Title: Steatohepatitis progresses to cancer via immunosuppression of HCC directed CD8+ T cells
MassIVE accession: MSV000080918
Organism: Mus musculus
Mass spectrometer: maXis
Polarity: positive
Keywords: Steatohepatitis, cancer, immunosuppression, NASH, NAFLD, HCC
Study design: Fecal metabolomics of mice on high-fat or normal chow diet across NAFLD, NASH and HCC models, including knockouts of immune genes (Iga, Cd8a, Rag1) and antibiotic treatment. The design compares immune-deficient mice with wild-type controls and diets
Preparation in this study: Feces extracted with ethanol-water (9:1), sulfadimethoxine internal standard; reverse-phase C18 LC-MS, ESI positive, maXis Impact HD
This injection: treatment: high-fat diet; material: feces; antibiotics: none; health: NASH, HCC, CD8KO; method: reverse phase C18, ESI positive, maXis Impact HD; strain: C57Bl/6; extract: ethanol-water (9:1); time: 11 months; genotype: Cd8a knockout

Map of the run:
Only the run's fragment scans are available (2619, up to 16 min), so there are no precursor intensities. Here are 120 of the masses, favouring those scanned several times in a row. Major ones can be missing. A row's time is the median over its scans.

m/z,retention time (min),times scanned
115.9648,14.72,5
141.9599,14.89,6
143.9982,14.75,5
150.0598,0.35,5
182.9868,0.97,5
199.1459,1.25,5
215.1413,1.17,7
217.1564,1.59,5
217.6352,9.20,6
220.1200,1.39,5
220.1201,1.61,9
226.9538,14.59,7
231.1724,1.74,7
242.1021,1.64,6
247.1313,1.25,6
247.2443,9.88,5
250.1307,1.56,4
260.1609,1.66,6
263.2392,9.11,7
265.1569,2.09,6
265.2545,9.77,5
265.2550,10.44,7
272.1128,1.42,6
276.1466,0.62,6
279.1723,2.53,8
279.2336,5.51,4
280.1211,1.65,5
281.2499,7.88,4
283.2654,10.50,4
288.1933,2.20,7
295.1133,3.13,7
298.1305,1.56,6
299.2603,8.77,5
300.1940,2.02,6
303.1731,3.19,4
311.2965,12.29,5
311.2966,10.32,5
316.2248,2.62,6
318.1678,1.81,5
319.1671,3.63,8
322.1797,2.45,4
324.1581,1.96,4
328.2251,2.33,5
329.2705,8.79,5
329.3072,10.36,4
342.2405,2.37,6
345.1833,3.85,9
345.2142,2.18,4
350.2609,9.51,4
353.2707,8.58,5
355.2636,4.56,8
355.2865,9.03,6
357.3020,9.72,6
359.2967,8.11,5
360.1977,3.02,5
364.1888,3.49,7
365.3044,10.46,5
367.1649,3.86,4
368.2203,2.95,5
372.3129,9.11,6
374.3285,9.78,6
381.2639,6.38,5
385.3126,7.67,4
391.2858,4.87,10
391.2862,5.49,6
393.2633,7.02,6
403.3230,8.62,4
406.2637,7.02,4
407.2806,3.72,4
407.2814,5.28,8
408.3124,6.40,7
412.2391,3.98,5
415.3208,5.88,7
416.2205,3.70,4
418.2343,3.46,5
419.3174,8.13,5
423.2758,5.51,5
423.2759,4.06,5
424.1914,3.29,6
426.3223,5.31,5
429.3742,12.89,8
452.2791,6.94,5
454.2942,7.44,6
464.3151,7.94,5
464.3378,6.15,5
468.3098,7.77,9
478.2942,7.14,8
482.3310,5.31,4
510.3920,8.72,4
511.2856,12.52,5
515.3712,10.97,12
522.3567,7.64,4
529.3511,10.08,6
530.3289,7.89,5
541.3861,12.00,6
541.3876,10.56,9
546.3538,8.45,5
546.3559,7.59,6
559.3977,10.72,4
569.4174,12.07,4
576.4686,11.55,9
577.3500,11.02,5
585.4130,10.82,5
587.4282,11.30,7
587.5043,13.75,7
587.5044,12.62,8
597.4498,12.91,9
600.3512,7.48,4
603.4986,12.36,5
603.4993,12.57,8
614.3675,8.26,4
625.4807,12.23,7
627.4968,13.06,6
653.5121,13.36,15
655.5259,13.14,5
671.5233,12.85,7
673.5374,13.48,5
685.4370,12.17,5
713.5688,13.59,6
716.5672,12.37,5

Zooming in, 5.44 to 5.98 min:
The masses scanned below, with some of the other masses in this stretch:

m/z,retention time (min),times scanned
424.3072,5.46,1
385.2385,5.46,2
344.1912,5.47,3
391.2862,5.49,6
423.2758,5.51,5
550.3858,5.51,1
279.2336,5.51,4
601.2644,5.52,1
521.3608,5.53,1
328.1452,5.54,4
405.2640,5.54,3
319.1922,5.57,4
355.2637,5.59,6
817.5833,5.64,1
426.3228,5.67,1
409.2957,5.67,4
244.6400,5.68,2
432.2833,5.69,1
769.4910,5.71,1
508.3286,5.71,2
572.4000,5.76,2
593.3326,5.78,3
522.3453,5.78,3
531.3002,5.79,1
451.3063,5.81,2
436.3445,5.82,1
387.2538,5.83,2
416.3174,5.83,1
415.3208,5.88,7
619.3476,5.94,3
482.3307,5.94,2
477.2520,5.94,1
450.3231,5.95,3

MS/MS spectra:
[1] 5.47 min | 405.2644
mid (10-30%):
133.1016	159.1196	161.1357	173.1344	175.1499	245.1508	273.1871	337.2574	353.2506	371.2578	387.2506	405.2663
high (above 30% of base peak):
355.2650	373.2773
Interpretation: Tentative composition C24H37O5+.

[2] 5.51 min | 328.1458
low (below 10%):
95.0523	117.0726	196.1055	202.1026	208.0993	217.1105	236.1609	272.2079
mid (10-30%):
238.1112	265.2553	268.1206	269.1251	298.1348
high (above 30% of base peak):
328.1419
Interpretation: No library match. No confident formula. Mass differences fit CH2O to 298.1348, C5H8O4 to 196.1055.

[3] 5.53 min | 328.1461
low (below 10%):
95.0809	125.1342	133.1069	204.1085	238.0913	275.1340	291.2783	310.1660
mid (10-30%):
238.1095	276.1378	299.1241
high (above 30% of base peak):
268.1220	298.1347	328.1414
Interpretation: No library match. Formula candidates: C18H19FN3O2+, score 0.21. Mass differences fit CH2O to 298.1347. Low-mass fragments fit 125.1342 C9H17+.

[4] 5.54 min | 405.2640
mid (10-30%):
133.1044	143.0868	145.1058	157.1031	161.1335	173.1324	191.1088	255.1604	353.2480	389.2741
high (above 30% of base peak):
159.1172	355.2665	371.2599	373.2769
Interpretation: The ion is C24H37O5+.

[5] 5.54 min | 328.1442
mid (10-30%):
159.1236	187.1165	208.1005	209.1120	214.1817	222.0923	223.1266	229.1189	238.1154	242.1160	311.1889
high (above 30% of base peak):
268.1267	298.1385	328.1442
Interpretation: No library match. No confident formula. Low-mass fragments fit 159.1236 C6H15N4O+.

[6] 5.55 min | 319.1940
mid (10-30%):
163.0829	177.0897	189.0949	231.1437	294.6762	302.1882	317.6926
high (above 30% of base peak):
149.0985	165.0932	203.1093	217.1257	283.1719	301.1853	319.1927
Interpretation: The ion is C19H27O4+. This scan alone may not settle the call.

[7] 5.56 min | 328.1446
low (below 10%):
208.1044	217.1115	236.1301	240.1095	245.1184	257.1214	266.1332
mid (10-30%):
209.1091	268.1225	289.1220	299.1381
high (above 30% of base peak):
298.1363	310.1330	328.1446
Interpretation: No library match. No confident formula. Mass differences fit H2O to 310.1330, CH2O to 298.1363, C2H4O2 to 268.1225.

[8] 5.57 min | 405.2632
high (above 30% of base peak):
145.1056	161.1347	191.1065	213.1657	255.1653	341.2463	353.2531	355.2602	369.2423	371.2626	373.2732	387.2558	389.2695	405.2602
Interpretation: Tentative composition C24H37O5+.

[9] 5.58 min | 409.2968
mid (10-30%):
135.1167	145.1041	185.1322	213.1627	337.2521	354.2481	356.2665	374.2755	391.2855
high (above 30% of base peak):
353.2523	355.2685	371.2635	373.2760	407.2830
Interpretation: Likely Muricholic acid, CC(CCC(=O)O)C1CCC2C3C(O)C(O)C4CC(O)CCC4(C)C3CCC12C or a close isomer (C24H40O5, [M+H]+).

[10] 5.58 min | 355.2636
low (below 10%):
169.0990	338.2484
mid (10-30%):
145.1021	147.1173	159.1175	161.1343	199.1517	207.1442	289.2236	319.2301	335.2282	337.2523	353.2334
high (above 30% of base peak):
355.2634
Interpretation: Tentative composition C24H35O2+. Possibly formed in the source.

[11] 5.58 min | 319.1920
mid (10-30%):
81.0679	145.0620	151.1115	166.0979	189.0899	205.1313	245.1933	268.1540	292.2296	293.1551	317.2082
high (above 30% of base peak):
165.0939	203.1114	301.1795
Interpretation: Tentative composition C19H27O4+. Much of the strong signal is not assigned to this ion.

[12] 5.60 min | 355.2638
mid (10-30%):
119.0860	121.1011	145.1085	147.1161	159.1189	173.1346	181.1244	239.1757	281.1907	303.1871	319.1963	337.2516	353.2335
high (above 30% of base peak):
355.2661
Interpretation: Tentative composition C24H35O2+. Possibly formed in the source.

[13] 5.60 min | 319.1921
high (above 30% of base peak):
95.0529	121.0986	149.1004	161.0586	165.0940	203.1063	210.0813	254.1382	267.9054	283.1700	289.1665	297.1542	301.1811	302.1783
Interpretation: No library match. No confident formula. Mass differences fit H2O to 301.1811, 2 H2O to 283.1700.

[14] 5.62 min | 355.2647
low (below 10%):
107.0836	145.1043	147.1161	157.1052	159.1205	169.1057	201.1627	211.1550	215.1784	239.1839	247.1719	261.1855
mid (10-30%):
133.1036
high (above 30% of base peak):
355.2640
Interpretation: The ion is C24H35O2+. Possibly formed in the source.

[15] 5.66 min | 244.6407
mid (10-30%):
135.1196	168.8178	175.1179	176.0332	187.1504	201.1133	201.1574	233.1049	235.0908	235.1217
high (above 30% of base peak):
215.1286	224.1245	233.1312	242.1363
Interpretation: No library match. No confident formula.

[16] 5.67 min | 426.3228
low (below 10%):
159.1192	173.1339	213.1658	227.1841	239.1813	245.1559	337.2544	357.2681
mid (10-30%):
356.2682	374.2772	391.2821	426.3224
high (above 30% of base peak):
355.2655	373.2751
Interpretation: Elutes with scan 9, and together they fit one molecule, C24H40O5, as [M+H]+ there and [M+NH4]+ here. Going by this scan only: [M+NH4]+, C24H40O5, CC(CCC(=O)O)C1CCC2C3C(O)CC4CC(O)CCC4(C)C3CC(O)C12C, cholic acid [level 2].
Fragment ions: 426.3224 C24H44NO5+ precursor; 373.2751 C24H37O3+; 355.2655 C24H35O2+; 337.2544 C24H33O+; 213.1658 C16H21+; 173.1339 C13H17+; 159.1192 C12H15+

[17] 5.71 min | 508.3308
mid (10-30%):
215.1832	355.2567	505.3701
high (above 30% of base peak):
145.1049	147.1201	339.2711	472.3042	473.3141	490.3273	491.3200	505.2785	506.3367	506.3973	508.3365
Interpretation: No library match. No confident formula.

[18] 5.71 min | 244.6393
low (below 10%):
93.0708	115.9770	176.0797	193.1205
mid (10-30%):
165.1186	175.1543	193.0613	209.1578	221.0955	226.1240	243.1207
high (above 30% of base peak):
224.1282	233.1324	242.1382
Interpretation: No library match. No confident formula.

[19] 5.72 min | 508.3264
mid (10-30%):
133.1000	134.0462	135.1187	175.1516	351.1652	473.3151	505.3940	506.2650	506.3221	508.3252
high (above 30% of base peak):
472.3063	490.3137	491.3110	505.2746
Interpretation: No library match. No confident formula. Mass differences fit 2 H2O to 472.3063. Low-mass fragments fit 135.1187 C10H15+.

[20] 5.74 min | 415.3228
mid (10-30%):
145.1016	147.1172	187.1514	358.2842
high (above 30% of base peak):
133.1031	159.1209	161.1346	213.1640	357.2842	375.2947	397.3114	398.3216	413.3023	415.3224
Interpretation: The ion is C27H43O3+.

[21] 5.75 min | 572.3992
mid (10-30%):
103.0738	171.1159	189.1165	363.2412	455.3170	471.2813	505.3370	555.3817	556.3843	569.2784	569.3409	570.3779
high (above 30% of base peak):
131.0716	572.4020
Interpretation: The ion is C27H58NO11+. This scan alone may not settle the call.

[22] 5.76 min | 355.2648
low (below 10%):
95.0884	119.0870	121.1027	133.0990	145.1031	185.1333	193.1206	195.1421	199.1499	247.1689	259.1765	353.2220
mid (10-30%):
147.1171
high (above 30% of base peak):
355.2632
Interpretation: Tentative composition C24H35O2+.

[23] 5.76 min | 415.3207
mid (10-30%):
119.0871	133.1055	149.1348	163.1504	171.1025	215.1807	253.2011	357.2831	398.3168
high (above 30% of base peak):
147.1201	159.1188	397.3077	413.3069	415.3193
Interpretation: The ion is C27H43O3+.

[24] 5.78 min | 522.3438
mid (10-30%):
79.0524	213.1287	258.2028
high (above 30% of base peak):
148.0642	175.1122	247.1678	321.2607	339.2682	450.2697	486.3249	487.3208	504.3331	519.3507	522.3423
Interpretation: Tentative composition C29H48NO7+.

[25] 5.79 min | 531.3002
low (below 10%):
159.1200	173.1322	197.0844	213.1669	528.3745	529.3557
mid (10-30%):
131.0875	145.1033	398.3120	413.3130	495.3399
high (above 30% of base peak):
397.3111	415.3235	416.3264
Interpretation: The ion is C27H47O8S+.

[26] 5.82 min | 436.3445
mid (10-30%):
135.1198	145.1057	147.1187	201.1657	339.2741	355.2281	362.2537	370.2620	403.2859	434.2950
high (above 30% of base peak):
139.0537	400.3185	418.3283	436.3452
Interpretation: Tentative composition C26H46NO4+.

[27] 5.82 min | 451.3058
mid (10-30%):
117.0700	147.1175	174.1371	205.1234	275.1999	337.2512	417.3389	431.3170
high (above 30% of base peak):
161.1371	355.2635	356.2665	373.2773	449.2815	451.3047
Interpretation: The ion is C26H43O6+.

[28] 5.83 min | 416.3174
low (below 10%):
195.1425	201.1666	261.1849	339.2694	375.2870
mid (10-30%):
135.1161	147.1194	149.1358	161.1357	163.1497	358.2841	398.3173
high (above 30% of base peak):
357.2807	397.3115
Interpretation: The ion is C26H42NO3+. (p = 0.94). Class: Steroids and steroid derivatives. This scan alone may not settle the call.
Fragment ions: 357.2807 C24H37O2+; 339.2694 C24H35O+; 261.1849 C17H25O2+; 201.1666 C15H21+; 163.1497 C12H19+; 135.1161 C10H15+

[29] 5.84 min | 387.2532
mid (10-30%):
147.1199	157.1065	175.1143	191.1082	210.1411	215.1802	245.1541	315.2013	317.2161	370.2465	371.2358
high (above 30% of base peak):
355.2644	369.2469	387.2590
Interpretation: Tentative composition C24H35O4+.

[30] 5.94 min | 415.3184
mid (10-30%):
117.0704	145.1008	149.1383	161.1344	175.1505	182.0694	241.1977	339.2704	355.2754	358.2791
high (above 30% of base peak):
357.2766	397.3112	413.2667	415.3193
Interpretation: The ion is C27H43O3+. This scan alone may not settle the call.

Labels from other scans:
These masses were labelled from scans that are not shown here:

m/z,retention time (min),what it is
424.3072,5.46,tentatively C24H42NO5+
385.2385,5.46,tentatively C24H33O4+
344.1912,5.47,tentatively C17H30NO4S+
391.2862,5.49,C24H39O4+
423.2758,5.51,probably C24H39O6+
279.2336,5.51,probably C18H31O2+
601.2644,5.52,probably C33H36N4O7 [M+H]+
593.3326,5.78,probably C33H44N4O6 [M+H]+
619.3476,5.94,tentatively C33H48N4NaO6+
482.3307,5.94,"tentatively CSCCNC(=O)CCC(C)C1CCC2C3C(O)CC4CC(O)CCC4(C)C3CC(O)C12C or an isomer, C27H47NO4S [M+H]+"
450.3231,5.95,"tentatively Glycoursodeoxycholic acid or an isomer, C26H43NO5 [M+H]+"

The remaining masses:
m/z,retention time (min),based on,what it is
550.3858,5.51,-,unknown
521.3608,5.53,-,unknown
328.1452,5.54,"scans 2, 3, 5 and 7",unknown
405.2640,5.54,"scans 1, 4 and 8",tentatively C24H37O5+
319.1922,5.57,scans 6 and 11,probably C19H27O4+
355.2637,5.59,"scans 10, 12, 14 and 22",tentatively C24H35O2+
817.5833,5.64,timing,probably [2M+H]+ of the molecule that gives 409.2957 (likely Muricholic acid or an isomer)
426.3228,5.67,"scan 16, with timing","putatively cholic acid, C24H40O5 [M+NH4]+, though it may just be [M+NH4]+ of the molecule that gives 409.2957 (likely Muricholic acid or an isomer)"
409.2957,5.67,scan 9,"likely Muricholic acid or an isomer, C24H40O5 [M+H]+"
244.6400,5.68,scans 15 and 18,unknown
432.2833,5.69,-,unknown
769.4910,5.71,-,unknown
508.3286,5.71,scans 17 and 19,unknown
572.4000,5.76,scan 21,probably C27H58NO11+
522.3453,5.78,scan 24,tentatively C29H48NO7+
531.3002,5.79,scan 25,probably C27H47O8S+
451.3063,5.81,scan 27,probably C26H43O6+
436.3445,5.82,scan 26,tentatively C26H46NO4+
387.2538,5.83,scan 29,tentatively C24H35O4+
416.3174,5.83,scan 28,probably C26H42NO3+
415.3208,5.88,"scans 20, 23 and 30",probably C27H43O3+
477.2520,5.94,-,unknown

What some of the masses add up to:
- At 5.67 min, 2 masses probably come from one molecule, likely Muricholic acid or an isomer (C24H40O5): 409.2957 [M+H]+ and 817.5833 [2M+H]+.